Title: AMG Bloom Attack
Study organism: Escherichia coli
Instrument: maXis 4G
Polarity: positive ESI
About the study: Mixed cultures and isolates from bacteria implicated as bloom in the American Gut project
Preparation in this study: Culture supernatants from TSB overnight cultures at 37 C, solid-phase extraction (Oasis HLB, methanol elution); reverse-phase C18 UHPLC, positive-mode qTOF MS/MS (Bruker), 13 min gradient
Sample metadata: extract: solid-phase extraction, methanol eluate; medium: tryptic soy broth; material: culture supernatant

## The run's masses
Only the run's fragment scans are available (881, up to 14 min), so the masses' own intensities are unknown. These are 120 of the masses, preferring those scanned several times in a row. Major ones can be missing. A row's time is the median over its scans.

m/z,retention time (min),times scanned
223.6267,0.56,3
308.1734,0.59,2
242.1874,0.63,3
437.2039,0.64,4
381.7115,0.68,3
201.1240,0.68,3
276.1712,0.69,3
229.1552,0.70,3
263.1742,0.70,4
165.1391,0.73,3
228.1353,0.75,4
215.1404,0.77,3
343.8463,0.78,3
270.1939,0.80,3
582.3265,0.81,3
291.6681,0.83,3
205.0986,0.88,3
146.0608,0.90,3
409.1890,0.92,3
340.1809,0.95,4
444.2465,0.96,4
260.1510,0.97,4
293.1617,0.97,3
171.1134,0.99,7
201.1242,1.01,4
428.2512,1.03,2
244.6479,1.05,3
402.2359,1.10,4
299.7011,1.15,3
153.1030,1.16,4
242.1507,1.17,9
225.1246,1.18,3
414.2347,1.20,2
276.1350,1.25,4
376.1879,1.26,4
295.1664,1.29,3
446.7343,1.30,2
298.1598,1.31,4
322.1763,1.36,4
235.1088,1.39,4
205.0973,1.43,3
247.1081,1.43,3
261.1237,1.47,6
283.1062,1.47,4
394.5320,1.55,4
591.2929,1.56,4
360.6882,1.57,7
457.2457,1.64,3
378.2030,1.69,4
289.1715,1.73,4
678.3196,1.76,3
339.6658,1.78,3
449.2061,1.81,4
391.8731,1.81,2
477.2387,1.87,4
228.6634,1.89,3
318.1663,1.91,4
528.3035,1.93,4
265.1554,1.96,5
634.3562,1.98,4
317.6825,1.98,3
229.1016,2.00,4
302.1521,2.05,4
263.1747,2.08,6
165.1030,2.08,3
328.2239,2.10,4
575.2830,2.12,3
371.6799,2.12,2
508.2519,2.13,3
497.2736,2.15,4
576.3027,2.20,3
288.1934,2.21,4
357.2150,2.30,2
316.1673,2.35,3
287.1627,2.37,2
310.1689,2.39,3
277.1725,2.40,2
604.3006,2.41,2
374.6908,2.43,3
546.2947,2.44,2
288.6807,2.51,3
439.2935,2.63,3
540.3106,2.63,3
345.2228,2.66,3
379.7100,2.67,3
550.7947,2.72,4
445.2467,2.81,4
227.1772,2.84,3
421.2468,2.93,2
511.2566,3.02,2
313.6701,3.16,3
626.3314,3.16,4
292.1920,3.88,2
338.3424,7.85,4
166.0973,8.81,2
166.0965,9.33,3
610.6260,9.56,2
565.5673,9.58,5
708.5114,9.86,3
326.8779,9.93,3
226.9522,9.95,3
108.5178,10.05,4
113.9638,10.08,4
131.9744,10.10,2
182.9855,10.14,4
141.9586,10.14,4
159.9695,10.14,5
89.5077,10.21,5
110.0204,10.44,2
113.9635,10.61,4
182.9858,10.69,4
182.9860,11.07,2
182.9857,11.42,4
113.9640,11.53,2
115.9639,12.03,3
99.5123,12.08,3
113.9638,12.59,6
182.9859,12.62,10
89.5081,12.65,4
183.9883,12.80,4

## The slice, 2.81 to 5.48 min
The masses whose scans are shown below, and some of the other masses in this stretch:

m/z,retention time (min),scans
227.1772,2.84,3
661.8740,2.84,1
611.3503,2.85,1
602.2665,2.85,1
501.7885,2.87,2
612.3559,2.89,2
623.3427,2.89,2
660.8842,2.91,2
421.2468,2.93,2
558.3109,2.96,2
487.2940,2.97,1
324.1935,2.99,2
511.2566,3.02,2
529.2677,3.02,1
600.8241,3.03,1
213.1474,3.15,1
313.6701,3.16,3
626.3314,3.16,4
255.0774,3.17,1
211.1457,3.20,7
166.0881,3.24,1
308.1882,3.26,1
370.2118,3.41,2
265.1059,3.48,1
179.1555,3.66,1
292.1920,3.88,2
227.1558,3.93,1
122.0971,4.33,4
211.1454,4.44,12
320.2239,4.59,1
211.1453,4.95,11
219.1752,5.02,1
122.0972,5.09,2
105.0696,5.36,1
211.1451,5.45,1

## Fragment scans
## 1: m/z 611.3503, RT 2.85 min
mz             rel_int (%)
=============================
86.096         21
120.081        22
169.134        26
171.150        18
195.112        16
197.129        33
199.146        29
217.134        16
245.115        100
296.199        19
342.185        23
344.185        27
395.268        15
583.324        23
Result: By mass alone: 120.081 C8H10N+, 86.096 C5H12N+.

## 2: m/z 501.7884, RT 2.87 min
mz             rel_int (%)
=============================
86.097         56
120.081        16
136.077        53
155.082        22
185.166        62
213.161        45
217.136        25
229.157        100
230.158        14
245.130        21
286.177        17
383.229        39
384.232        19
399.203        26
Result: By mass alone: 120.081 C8H10N+, 86.097 C5H12N+.

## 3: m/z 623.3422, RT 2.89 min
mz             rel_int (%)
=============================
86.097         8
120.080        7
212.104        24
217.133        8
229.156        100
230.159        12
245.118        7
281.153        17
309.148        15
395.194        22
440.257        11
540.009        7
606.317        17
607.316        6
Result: Ion C29H47N6O9+, likely [M+H]+ of C29H46N6O9; structure open. Confidence 0.77.
Peaks:
  86.097: C5H12N+
  120.080: C8H10N+
  217.133: C13H17N2O+
  395.194: C18H27N4O6+
  606.317: C29H44N5O9+

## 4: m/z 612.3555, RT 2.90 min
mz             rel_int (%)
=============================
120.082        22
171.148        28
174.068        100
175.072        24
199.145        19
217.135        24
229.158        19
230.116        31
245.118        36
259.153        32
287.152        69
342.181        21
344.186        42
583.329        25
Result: Not annotated.

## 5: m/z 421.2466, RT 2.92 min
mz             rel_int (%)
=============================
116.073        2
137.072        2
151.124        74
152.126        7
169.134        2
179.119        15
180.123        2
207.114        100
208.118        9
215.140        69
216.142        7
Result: Ion C21H33N4O5+, likely [M+H]+ of C21H32N4O5; structure open. Confidence 0.84. Likely class: Carboxylic acids and derivatives.
Peaks:
  151.124: C9H15N2+
  179.119: C10H15N2O+

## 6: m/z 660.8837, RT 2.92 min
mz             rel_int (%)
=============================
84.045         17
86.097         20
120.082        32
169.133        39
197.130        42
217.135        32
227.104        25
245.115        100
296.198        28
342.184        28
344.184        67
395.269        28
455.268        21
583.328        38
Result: By mass alone: 86.097 C5H12N+, 84.045 C4H6NO+.

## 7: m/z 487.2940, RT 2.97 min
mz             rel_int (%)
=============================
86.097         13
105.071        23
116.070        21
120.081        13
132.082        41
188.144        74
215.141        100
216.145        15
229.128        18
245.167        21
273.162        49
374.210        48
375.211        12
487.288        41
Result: Ion C26H39N4O5+, likely [M+H]+ of C26H38N4O5; structure open. Confidence 0.74.
Peaks:
  86.097: C5H12N+
  116.070: C5H10NO2+
  120.081: C8H10N+
  132.082: C9H10N+
  188.144: C13H18N+
  229.128: C9H17N4O3+
  245.167: C15H21N2O+
  273.162: C16H21N2O2+
  487.288: C26H39N4O5+ (precursor)

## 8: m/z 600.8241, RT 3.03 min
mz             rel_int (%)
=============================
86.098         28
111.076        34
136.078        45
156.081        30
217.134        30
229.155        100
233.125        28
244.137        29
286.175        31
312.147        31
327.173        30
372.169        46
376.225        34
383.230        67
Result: By mass alone: 156.081 C11H10N+, 86.098 C5H12N+.

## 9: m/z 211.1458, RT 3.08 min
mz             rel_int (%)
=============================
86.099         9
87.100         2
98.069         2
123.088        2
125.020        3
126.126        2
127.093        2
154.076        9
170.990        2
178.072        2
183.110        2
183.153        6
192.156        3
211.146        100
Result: Ion formula C11H19N2O2+; adduct and structure open. A better scan would help confirm this.

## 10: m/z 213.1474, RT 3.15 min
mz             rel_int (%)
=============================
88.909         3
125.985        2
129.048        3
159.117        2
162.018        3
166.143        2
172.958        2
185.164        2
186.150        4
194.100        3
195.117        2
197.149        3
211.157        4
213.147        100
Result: Tentative composition C10H22NaO3+. Another ion of the same compound would help confirm this.

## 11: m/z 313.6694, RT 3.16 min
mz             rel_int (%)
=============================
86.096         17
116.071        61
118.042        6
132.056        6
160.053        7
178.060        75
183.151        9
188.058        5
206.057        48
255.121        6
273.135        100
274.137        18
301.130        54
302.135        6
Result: By mass alone: 86.096 C5H12N+.

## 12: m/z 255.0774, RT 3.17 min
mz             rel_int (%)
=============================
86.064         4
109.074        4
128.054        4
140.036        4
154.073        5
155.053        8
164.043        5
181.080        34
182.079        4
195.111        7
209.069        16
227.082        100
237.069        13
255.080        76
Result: Mass differences fit CO to 227.082. Ranked ion formulas (unconfirmed): C11H15N2O3S+, score 0.22.

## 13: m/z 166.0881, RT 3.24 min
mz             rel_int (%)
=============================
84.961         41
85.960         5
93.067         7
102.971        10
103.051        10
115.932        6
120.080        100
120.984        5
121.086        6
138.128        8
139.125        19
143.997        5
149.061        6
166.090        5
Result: Likely Phenylalanine, NC(Cc1ccccc1)C(=O)O (C9H11NO2, [M+H]+). A better scan would help confirm this. Confidence 0.74.
Peaks:
  120.080: C8H10N+ phenylalanine immonium
  149.061: C9H9O2+
Structure candidates for C9H11NO2 [M+H]+, most likely first:
  0.74 Phenylalanine, NC(Cc1ccccc1)C(=O)O
  0.26 none of these

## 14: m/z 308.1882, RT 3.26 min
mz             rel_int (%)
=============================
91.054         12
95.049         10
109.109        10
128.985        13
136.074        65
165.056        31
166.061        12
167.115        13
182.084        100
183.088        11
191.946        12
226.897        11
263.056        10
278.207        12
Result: Tentative composition C17H26NO4+. Some main peaks are unassigned, so the spectrum may be mixed.

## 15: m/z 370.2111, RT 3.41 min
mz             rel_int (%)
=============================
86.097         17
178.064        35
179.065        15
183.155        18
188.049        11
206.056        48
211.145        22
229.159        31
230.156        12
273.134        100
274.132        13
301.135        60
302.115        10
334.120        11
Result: Tentative composition C21H28N3O3+. Another ion of the same compound would help confirm this. Confidence 0.53.
Peaks:
  86.097: C5H12N+
  178.064: C13H8N+
  206.056: C9H8N3O3+
  211.145: C11H19N2O2+
  229.159: C16H21O+
  274.132: C18H16N3+

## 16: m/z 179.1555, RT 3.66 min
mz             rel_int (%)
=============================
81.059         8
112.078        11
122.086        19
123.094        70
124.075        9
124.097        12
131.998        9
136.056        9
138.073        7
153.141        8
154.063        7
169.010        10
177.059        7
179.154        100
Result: Ion formula C11H19N2+; adduct and structure open. A better scan would help confirm this. Some main peaks are unassigned, so the spectrum may be mixed.

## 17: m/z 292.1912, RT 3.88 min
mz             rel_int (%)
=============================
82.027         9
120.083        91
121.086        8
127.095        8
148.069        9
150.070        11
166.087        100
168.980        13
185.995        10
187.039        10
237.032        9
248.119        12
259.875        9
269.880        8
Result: Ion formula C17H26NO3+; adduct and structure open. A better scan would help confirm this. Some main peaks are unassigned, so the spectrum may be mixed.

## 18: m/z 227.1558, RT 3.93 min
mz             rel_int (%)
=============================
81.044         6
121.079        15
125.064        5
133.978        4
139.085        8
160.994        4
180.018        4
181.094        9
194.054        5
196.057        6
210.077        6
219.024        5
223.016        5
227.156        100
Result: Tentative composition C15H19N2+. A better scan would help confirm this.

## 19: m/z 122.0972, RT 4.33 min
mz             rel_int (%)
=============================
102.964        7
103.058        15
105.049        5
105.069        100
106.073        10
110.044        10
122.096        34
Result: Ion formula C8H12N+; adduct and structure open. Confidence 0.97. Likely class: Benzene and substituted derivatives. A better scan would help confirm this.
Peaks:
  105.069: C8H9+
  122.096: C8H12N+ (precursor)

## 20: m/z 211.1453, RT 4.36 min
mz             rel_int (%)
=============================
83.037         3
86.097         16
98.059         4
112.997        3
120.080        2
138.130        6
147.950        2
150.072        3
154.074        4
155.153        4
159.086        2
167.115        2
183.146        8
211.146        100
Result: Tentatively Cyclo(proline-leucine), CC(C)CC1NC(=O)C2CCCN2C1=O or a related isomer (C11H18N2O2, [M+H]+).

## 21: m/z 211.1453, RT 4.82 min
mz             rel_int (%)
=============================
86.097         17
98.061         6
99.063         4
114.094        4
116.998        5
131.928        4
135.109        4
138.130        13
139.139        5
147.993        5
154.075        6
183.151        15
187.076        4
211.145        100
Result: Tentatively Cyclo(proline-leucine), CC(C)CC1NC(=O)C2CCCN2C1=O or a related isomer (C11H18N2O2, [M+H]+).

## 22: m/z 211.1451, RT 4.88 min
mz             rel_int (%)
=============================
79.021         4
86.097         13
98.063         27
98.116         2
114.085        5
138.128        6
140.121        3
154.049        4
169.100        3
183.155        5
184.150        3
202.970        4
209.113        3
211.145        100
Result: Ion C11H19N2O2+, likely [M+H]+ of C11H18N2O2; structure open.

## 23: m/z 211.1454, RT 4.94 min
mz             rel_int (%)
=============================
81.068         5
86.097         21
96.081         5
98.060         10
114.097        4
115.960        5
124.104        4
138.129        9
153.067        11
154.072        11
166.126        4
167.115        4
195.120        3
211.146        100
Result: Tentative composition C11H19N2O2+. Confidence 0.79.
Peaks:
  86.097: C5H12N+
  96.081: C6H10N+
  98.060: C5H8NO+
  138.129: C9H16N+
  211.146: C11H19N2O2+ (precursor)
Structure candidates for C11H18N2O2 [M+H]+, most likely first:
  0.22 Cyclo(proline-leucine), CC(C)CC1NC(=O)C2CCCN2C1=O
  0.06 CCCCC1NC(=O)C2CCCN2C1=O
  0.72 none of these

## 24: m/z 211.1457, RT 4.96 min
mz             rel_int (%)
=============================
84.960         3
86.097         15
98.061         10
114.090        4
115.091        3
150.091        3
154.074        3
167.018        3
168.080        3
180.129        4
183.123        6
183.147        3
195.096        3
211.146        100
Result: Ion C11H19N2O2+, likely [M+H]+ of C11H18N2O2; structure open. Confidence 0.82.
Peaks:
  86.097: C5H12N+
  98.061: C5H8NO+
  114.090: C6H12NO+
  150.091: C9H12NO+
  183.147: C10H19N2O+
  211.146: C11H19N2O2+ (precursor)
Structure candidates for C11H18N2O2 [M+H]+, most likely first:
  0.16 Cyclo(proline-leucine), CC(C)CC1NC(=O)C2CCCN2C1=O
  0.03 CCCCC1NC(=O)C2CCCN2C1=O
  0.81 none of these

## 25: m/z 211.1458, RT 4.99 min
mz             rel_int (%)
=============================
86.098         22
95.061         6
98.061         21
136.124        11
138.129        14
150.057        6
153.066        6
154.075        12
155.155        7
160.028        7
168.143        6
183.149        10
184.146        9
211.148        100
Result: Mass differences fit CO to 183.149. By mass alone: 155.155 C9H19N2+, 138.129 C9H16N+, 95.061 C5H7N2+.

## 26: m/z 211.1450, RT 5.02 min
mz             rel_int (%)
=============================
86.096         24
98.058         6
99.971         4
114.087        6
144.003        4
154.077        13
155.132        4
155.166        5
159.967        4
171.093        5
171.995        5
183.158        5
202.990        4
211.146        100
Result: Ion formula C11H19N2O2+; adduct and structure open. A better scan would help confirm this.

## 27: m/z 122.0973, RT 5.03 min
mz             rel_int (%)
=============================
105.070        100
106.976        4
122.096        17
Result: Ion formula C8H12N+; adduct and structure open. A better scan would help confirm this. Confidence 0.93.
Peaks:
  105.070: C8H9+
  122.096: C8H12N+ (precursor)

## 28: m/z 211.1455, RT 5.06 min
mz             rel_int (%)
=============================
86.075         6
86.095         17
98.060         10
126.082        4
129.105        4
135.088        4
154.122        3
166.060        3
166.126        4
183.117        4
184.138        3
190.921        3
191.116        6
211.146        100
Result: Ion formula C11H19N2O2+; adduct and structure open. A better scan would help confirm this.

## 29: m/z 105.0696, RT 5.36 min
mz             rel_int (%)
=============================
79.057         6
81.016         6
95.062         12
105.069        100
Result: Tentative composition C8H9+. A better scan would help confirm this.

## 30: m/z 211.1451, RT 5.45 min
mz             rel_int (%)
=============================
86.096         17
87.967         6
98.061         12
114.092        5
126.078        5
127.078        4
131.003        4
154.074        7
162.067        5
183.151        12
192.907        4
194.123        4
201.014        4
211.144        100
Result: Tentatively Cyclo(proline-leucine), CC(C)CC1NC(=O)C2CCCN2C1=O or a related isomer (C11H18N2O2, [M+H]+). Confidence 0.65. Likely class: Carboxylic acids and derivatives.
Peaks:
  86.096: C5H12N+
  98.061: C5H8NO+
  114.092: C6H12NO+
  211.144: C11H19N2O2+ (precursor)
Structure candidates for C11H18N2O2 [M+H]+, most likely first:
  0.43 Cyclo(proline-leucine), CC(C)CC1NC(=O)C2CCCN2C1=O
  0.05 CCCCC1NC(=O)C2CCCN2C1=O
  0.52 none of these

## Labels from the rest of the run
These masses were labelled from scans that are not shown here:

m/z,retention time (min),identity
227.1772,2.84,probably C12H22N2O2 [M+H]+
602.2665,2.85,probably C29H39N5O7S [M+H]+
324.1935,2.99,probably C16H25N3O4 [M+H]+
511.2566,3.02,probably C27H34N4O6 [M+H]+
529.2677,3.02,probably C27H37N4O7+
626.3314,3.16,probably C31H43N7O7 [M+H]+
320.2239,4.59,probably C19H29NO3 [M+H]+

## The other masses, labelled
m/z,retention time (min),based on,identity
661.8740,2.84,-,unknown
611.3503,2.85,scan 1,unknown
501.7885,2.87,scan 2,unknown
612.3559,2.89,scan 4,unknown
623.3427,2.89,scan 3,probably C29H46N6O9 [M+H]+
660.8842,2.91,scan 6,unknown
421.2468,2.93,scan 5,probably C21H32N4O5 [M+H]+
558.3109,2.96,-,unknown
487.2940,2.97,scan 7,probably C26H38N4O5 [M+H]+
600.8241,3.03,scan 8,unknown
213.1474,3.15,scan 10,tentatively C10H22NaO3+
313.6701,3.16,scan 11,unknown
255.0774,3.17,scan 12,unknown
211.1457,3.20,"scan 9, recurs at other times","probably C11H19N2O2+ (perhaps background, or a peak's tail)"
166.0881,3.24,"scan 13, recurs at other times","likely Phenylalanine, C9H11NO2 [M+H]+ (perhaps background, or a peak's tail)"
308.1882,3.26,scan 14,tentatively C17H26NO4+ (the spectrum may be mixed)
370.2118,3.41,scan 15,tentatively C21H28N3O3+
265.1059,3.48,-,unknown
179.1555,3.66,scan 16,probably C11H19N2+ (the spectrum may be mixed)
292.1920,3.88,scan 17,probably C17H26NO3+ (the spectrum may be mixed)
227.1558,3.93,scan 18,tentatively C15H19N2+
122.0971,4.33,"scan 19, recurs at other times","probably C8H12N+ (perhaps background, or a peak's tail)"
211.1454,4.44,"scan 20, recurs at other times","tentatively Cyclo(proline-leucine) or an isomer, C11H18N2O2 [M+H]+ (perhaps background, or a peak's tail)"
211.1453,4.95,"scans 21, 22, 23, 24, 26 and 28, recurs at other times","tentatively Cyclo(proline-leucine) or an isomer, C11H18N2O2 [M+H]+ (perhaps background, or a peak's tail)"
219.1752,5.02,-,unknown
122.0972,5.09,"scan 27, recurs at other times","probably C8H12N+ (perhaps background, or a peak's tail)"
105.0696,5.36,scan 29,tentatively C8H9+
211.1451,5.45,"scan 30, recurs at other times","tentatively Cyclo(proline-leucine) or an isomer, C11H18N2O2 [M+H]+ (perhaps background, or a peak's tail)"